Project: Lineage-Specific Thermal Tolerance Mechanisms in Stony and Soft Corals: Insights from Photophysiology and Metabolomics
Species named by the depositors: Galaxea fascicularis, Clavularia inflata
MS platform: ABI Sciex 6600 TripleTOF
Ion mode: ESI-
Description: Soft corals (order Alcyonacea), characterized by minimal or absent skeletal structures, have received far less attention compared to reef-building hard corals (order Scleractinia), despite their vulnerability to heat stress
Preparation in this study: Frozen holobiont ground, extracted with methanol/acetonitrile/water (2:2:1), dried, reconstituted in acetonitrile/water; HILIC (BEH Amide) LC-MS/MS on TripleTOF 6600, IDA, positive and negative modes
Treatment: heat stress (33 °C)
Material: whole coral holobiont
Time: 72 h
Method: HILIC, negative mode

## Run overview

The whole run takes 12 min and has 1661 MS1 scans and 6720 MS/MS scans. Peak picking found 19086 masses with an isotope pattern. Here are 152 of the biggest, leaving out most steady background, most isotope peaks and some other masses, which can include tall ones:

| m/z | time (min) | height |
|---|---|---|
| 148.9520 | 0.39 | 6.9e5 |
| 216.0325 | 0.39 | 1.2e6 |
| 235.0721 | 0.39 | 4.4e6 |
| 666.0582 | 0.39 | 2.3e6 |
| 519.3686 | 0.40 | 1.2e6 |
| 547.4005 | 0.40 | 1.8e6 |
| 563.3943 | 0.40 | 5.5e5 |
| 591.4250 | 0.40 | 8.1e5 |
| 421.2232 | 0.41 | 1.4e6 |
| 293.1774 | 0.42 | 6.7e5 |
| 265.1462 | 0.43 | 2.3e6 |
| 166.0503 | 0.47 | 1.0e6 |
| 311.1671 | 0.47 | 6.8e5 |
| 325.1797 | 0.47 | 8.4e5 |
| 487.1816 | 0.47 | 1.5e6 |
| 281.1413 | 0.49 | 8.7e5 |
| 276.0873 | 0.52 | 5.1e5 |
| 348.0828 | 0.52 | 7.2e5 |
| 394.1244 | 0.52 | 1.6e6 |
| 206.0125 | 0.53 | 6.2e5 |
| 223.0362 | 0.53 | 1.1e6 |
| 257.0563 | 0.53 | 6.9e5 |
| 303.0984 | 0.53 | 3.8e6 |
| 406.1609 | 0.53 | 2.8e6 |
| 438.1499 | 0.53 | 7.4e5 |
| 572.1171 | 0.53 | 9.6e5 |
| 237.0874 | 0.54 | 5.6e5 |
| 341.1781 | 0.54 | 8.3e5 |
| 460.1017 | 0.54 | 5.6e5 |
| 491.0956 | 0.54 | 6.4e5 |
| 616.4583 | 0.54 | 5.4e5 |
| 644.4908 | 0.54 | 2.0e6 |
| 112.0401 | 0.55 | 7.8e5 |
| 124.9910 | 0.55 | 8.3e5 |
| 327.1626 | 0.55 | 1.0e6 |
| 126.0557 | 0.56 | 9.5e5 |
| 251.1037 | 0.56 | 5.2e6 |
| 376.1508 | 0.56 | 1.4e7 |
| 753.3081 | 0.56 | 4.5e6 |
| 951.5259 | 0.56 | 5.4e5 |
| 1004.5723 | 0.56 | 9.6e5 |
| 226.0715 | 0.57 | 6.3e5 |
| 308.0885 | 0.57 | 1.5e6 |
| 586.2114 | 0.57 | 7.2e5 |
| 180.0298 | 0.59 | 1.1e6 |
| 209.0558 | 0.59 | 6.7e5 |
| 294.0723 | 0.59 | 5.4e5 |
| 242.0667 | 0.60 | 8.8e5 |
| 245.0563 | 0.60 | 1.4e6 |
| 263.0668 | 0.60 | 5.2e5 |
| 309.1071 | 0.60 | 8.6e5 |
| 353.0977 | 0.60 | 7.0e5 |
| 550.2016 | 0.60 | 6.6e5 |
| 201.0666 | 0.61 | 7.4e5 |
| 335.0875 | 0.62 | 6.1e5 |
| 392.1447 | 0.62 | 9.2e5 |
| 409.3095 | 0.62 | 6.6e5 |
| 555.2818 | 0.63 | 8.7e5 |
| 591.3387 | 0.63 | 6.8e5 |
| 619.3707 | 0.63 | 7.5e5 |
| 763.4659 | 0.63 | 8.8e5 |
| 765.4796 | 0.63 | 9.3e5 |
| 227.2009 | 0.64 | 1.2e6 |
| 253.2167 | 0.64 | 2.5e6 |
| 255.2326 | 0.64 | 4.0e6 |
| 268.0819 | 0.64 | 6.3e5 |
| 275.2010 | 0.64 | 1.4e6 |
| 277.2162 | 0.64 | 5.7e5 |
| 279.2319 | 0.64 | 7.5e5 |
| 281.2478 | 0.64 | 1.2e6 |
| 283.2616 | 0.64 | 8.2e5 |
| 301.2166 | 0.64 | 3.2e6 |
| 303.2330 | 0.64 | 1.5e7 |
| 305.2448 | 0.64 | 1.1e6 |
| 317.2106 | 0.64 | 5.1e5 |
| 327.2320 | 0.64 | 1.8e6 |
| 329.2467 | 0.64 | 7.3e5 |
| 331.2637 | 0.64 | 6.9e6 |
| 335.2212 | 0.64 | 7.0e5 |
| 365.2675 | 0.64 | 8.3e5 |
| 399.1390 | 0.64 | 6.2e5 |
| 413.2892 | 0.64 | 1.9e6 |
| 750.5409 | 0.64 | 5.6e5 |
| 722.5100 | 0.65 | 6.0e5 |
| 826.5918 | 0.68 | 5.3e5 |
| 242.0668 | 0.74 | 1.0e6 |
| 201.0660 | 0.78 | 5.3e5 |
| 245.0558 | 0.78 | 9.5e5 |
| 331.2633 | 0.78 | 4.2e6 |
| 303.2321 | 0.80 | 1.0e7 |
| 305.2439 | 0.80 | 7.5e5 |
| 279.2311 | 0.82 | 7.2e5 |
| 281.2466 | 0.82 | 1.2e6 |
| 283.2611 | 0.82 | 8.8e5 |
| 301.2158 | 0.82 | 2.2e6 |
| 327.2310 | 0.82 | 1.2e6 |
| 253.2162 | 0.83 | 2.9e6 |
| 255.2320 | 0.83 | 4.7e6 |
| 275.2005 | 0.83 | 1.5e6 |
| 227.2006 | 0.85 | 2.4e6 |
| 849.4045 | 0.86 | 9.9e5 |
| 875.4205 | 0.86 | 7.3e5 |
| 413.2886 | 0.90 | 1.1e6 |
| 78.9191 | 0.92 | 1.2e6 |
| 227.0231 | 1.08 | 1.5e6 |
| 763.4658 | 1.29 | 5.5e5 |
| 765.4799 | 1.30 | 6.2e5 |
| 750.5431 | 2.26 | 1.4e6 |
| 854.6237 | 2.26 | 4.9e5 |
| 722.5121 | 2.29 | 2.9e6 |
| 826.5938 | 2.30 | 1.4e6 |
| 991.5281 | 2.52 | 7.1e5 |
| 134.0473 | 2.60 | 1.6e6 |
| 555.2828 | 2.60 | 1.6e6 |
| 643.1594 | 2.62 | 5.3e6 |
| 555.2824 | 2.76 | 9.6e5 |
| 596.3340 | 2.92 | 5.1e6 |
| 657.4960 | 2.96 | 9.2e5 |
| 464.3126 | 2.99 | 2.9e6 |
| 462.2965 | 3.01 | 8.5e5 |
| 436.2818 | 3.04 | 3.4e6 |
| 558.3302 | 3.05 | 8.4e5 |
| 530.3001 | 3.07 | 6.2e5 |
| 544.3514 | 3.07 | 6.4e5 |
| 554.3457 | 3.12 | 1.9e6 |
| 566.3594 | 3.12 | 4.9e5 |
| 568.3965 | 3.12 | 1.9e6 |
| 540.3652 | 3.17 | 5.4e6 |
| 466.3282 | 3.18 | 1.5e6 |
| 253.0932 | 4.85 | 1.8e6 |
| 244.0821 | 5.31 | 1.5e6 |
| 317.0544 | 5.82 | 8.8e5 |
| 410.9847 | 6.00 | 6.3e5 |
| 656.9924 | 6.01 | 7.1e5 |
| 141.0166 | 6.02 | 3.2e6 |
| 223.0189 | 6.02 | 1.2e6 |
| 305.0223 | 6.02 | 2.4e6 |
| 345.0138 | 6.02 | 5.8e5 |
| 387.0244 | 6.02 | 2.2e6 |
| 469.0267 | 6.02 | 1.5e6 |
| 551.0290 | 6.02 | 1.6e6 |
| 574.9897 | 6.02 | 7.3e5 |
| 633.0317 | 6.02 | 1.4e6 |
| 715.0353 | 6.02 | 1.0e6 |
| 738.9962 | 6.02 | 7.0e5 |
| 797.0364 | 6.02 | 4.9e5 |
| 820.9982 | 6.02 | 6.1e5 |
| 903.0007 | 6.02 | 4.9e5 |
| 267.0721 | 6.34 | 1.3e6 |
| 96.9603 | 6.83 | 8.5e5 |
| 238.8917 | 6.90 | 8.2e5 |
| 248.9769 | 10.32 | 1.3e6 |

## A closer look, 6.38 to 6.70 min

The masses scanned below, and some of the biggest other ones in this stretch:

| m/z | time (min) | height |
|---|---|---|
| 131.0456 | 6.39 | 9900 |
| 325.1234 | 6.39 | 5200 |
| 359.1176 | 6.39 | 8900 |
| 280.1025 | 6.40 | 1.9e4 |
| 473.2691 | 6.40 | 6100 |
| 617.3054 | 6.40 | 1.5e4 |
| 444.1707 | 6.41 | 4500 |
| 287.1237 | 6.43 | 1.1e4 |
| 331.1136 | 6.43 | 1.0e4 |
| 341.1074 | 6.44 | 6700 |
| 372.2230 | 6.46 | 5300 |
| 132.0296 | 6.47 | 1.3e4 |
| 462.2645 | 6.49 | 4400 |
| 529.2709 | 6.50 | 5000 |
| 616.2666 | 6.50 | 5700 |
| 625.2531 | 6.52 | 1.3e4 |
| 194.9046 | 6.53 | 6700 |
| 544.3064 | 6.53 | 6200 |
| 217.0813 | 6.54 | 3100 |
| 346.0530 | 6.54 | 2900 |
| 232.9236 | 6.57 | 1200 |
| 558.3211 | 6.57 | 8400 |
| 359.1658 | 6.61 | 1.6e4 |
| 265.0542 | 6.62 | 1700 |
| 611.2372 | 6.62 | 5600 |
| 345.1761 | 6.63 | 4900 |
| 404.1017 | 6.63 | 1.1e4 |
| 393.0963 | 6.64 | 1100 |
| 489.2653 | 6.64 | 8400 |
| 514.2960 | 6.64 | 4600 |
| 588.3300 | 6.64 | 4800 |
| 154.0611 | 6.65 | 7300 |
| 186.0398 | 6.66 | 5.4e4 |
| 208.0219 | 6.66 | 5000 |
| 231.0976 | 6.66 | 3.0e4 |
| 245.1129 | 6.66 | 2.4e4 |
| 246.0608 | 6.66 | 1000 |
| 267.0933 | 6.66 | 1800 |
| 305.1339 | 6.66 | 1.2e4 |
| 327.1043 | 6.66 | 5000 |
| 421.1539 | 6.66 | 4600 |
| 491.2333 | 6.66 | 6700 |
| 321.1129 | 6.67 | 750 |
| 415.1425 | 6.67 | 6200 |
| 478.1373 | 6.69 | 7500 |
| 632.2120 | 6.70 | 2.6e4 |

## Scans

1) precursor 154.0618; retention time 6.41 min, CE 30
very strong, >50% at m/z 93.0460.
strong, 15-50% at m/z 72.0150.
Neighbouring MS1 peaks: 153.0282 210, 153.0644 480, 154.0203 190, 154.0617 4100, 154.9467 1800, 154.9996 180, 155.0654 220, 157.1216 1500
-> Ion C6H8N3O2-, likely [M-H]- of C6H9N3O2; structure open. This scan alone may not settle the call. (p = 0.85).
Possible structures for C6H9N3O2 [M-H]- (probability):
- histidine, NC(Cc1c[nH]cn1)C(=O)O, p=0.25
- 3-Imidazolyl-alanine, NC(Cc1ncc[nH]1)C(=O)O, p=0.03
- not listed, p=0.72
Fragment ions:
- 93.0460 C5H5N2-

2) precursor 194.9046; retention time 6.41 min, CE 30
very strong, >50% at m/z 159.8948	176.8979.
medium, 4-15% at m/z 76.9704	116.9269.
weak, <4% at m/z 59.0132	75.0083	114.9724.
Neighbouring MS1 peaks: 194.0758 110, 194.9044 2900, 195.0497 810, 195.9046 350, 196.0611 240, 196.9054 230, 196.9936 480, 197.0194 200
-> Reads as inorganic or metal-containing ion. This scan alone may not settle the call. (p = 0.78)

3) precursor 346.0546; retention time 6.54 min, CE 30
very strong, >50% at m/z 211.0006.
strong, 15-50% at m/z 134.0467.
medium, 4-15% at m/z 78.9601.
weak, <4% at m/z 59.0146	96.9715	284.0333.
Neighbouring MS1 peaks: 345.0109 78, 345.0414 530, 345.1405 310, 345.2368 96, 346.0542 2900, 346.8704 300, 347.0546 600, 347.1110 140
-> The ion is C10H13N5O7P-. (p = 0.98). Likely class: Purine nucleotides. This scan alone may not settle the call.
Fragment ions:
- 78.9601 O3P-

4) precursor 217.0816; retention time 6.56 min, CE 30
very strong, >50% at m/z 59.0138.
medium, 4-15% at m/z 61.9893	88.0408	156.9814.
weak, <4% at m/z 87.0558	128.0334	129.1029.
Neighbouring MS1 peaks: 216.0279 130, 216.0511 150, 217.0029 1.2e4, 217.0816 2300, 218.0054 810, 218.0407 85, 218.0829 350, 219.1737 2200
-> Ion formula probably C8H13N2O5-. (p = 0.51) The spectrum may be mixed.
Possible structures for C8H14N2O5 [M-H]- (probability):
- CC(=O)OCC(NC(=O)C(C)N)C(=O)O (in silico), p=0.13
- not listed, p=0.87
Fragment ions:
- 59.0138 C2H3O2-
- 88.0408 C3H6NO2-

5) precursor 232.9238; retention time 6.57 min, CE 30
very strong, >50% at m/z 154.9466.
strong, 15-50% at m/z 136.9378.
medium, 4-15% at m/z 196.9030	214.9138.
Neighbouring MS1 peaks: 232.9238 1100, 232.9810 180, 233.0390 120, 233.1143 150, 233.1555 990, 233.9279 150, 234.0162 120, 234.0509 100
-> Reads as inorganic or metal-containing ion. (p = 0.80) The spectrum may be mixed.

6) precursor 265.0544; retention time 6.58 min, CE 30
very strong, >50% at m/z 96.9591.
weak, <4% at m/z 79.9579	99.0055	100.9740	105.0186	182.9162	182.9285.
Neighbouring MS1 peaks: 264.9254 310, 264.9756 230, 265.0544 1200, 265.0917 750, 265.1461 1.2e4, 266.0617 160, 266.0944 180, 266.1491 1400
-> Ion C13H13O4S-, likely [M-H]- of C13H14O4S; structure open. (p = 0.83) The spectrum may be mixed.
Fragment ions:
- 96.9591 HO4S-

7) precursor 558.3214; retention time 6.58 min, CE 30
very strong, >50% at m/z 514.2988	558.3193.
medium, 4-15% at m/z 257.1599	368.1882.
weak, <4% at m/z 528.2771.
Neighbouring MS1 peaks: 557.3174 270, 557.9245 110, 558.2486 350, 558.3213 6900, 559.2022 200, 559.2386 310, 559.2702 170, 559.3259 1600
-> Ion formula probably C24H44N7O8-. (p = 0.55).
Fragment ions:
- 514.2988 C22H40N7O7-
- 558.3193 C24H44N7O8- precursor

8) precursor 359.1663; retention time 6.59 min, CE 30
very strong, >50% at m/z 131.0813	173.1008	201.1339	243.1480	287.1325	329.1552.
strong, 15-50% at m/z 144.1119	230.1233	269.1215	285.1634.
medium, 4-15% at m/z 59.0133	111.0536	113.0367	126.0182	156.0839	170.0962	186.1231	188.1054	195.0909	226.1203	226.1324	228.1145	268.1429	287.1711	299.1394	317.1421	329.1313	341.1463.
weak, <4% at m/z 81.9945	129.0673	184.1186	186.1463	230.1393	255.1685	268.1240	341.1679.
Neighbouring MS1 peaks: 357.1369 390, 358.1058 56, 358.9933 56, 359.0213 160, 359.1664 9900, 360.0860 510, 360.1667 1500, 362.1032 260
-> Ion C13H23N6O6-, likely [M-H]- of C13H24N6O6; structure open. (p = 0.97). Likely class: Polypeptides.
Fragment ions:
- 59.0133 C2H3O2-
- 113.0367 C4H5N2O2-
- 201.1339 C8H17N4O2-
- 226.1203 C10H16N3O3-
- 226.1324 C9H16N5O2-
- 230.1233 C8H16N5O3-
- 243.1480 C10H19N4O3-
- 268.1429 C11H18N5O3-
- 269.1215 C6H17N6O6-
- 299.1394 C12H19N4O5-
- 329.1552 C12H21N6O5-

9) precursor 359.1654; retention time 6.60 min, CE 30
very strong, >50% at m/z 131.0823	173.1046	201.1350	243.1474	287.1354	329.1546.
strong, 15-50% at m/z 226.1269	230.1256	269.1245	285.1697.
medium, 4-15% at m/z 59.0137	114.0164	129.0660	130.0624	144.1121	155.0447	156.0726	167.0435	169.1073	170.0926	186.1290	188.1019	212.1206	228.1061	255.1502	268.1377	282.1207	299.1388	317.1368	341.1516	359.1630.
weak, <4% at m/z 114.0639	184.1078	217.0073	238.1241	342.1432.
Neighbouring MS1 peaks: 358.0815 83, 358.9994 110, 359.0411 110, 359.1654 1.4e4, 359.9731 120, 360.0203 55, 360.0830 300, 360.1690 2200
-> Ion C13H23N6O6-, likely [M-H]- of C13H24N6O6; structure open. (p = 0.97). Likely class: Polypeptides.
Fragment ions:
- 59.0137 C2H3O2-
- 129.0660 C5H9N2O2-
- 130.0624 C4H8N3O2-
- 131.0823 C5H11N2O2-
- 170.0926 C7H12N3O2-
- 173.1046 C6H13N4O2-
- 201.1350 C8H17N4O2-
- 230.1256 C8H16N5O3-
- 243.1474 C10H19N4O3-
- 282.1207 C11H16N5O4-
- 285.1697 C11H21N6O3-
- 287.1354 C11H19N4O5-
- 299.1388 C12H19N4O5-
- 329.1546 C12H21N6O5-

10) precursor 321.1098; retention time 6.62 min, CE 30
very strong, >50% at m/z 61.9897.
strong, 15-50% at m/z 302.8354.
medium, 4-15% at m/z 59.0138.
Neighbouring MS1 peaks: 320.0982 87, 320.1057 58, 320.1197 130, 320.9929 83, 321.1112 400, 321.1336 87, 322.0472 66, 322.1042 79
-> Ion formula probably C20H17O4-. This scan alone may not settle the call. Some main peaks are unassigned, so the spectrum may be mixed.

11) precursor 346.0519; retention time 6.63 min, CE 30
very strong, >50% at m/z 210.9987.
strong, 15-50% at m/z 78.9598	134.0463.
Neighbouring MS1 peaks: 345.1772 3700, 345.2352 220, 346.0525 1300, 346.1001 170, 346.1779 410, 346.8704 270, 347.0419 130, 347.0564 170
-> The ion is C10H13N5O7P-. This scan alone may not settle the call.

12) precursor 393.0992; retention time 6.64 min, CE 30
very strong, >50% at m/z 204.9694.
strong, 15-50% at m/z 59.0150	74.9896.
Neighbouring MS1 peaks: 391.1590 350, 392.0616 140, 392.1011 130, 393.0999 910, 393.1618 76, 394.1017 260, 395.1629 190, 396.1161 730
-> Ion formula probably C13H22NaO12-. Another ion of the same compound would help confirm this. Some main peaks are unassigned, so the spectrum may be mixed.

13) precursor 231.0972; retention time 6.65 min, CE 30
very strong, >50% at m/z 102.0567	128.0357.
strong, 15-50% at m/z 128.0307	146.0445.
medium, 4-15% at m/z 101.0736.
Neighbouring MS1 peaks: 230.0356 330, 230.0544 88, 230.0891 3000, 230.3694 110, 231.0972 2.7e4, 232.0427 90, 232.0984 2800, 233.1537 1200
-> Ion formula probably C9H15N2O5-. (p = 0.51).
Fragment ions:
- 101.0736 C4H9N2O-
- 102.0567 C4H8NO2-
- 128.0357 C5H6NO3-
- 146.0445 C5H8NO4-

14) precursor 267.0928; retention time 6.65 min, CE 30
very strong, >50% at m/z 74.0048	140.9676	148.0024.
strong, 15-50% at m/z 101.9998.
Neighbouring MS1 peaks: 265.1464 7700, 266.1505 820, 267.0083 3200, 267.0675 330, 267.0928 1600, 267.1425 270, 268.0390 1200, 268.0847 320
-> Appears at about the same time as scan 13, and together they fit one molecule, C8H14N2O3, as [M+HCOO]- there and [M-H+CH3COONa]- here. The ion is then C10H16N2NaO5-.

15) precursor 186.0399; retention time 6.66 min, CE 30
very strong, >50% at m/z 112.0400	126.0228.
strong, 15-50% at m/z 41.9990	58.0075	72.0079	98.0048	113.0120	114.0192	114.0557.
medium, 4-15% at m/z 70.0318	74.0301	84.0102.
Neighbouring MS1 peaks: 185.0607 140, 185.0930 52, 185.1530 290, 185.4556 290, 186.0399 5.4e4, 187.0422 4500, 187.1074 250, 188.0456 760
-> Ion formula probably C7H8NO5-. This scan alone may not settle the call. (p = 0.72).
Possible structures for C7H9NO5 [M-H]- (probability):
- 2-amino-4-oxo-4-prop-2-enoyloxybutanoic acid, C=CC(=O)OC(=O)CC(N)C(=O)O, p=0.12
- 3-(2,5-dioxomorpholin-3-yl)propanoic acid, O=C(O)CCC1NC(=O)COC1=O, p=0.03
- not listed, p=0.85
Fragment ions:
- 41.9990 CNO-
- 72.0079 C2H2NO2-
- 84.0102 C3H2NO2-
- 112.0400 C5H6NO2-
- 114.0192 C4H4NO3-
- 114.0557 C5H8NO2-

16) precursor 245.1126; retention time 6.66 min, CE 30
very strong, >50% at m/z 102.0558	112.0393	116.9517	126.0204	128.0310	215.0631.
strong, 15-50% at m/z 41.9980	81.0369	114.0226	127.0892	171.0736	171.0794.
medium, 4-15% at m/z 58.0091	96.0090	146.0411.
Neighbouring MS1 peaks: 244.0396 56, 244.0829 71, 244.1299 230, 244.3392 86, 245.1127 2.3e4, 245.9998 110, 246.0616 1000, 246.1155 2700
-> Appears at about the same time as scan 13, and the two masses fit one molecule, C8H14N2O3, as [M+HCOO]- there and [M+CH3COO]- here. So this ion is probably C10H17N2O5-.
Fragment ions:
- 41.9980 CNO-
- 96.0090 C4H2NO2-
- 102.0558 C4H8NO2-
- 112.0393 C5H6NO2-
- 126.0204 C5H4NO3-
- 127.0892 C6H11N2O-
- 171.0794 C7H11N2O3-

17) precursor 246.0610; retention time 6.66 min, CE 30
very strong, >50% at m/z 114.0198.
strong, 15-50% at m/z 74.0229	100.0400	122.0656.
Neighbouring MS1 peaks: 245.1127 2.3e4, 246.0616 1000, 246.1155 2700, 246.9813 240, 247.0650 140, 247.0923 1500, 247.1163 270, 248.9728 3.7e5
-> Appears at about the same time as scan 15, and together they fit one molecule, C7H9NO5, as [M-H]- there and [M+CH3COO]- here. That would make the ion C9H12NO7-.
Fragment ions:
- 74.0229 C2H4NO2-
- 100.0400 C4H6NO2-
- 114.0198 C4H4NO3-

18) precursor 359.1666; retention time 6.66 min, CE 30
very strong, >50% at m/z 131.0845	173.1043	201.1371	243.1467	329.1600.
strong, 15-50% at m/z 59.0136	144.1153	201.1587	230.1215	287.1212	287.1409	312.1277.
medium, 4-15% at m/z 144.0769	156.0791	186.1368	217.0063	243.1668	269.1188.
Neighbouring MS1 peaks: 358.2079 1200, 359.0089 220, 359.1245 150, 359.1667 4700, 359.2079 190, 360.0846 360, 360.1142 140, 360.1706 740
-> Ion C13H23N6O6-, likely [M-H]- of C13H24N6O6; structure open. (p = 0.96). Likely class: Polypeptides.
Fragment ions:
- 59.0136 C2H3O2-
- 131.0845 C5H11N2O2-
- 144.0769 C5H10N3O2-
- 144.1153 C6H14N3O-
- 173.1043 C6H13N4O2-
- 186.1368 C7H16N5O-
- 243.1467 C10H19N4O3-
- 312.1277 C12H18N5O5-
- 329.1600 C12H21N6O5-

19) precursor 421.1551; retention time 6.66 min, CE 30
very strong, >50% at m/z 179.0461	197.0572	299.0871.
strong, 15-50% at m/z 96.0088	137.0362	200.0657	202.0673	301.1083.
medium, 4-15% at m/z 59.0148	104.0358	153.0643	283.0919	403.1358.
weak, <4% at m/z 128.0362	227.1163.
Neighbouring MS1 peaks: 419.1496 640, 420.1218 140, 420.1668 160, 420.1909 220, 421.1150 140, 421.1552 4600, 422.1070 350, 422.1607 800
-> Ion formula probably C15H25N4O10-. (p = 0.53).
Fragment ions:
- 59.0148 C2H3O2-
- 96.0088 C4H2NO2-
- 104.0358 C3H6NO3-
- 137.0362 C6H5N2O2-
- 179.0461 C8H7N2O3-
- 197.0572 C8H9N2O4-

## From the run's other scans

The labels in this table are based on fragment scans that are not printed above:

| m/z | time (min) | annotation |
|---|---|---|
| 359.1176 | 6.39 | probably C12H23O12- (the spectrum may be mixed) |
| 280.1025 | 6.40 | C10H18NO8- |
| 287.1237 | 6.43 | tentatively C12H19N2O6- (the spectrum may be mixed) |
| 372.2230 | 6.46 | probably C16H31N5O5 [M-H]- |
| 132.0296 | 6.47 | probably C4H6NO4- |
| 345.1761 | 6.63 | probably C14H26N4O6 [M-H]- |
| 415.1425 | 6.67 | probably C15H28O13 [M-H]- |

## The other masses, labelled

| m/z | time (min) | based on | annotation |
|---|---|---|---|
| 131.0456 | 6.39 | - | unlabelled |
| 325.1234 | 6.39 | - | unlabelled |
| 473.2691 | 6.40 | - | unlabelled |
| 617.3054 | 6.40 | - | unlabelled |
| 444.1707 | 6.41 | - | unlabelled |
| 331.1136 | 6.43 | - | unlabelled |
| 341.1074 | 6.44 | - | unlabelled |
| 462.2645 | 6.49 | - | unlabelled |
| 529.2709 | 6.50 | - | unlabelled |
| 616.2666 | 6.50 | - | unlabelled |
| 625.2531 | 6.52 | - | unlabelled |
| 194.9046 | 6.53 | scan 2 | probably an inorganic or metal-containing ion |
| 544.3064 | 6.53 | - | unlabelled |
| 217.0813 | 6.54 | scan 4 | tentatively C8H13N2O5- (the spectrum may be mixed) |
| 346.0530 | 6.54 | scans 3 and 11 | probably C10H13N5O7P- |
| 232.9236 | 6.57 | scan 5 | probably an inorganic or metal-containing ion |
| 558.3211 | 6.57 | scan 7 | tentatively C24H44N7O8- |
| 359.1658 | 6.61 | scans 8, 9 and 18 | probably C13H24N6O6 [M-H]- |
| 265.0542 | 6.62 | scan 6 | probably C13H14O4S [M-H]- (the spectrum may be mixed) |
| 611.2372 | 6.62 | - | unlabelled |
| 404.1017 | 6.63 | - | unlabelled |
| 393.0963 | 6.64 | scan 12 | tentatively C13H22NaO12- (the spectrum may be mixed) |
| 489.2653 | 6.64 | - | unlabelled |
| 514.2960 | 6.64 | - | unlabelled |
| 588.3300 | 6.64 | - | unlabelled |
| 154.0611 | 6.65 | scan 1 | probably C6H9N3O2 [M-H]- |
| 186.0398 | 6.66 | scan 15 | tentatively C7H8NO5-, which with 246.0608 and 208.0219 fits [M-H]- of C7H9NO5 |
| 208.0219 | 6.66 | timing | probably [M+Na-2H]- of the molecule that gives 186.0398 (tentatively C7H9NO5) |
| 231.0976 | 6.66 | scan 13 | tentatively C9H15N2O5-, which with 245.1129 and 267.0933 fits [M+HCOO]- of C8H14N2O3 |
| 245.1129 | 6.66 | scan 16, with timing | probably [M+CH3COO]- of the molecule that gives 231.0976 (tentatively C8H14N2O3) |
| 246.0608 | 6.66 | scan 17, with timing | probably [M+CH3COO]- of the molecule that gives 186.0398 (tentatively C7H9NO5) |
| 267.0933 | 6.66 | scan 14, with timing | probably [M-H+CH3COONa]- of the molecule that gives 231.0976 (tentatively C8H14N2O3) |
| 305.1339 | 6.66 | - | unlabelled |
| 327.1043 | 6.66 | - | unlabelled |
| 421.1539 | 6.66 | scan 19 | tentatively C15H25N4O10- |
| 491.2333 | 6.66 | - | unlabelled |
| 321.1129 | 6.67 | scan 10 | tentatively C20H17O4- (the spectrum may be mixed) |
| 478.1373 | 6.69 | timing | probably [M+NO3]- of the molecule that gives 415.1425 (C15H28O13) |
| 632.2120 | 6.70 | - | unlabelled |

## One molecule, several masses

- At 6.66 min, 3 masses probably come from one molecule, C7H9NO5: 186.0398 [M-H]-, 246.0608 [M+CH3COO]- and 208.0219 [M+Na-2H]-.
- At 6.66 min, 3 masses probably come from one molecule, C8H14N2O3: 231.0976 [M+HCOO]-, 245.1129 [M+CH3COO]- and 267.0933 [M-H+CH3COONa]-.
- At 6.67 min, 2 masses probably come from one molecule, C15H28O13: 415.1425 [M-H]- and 478.1373 [M+NO3]-.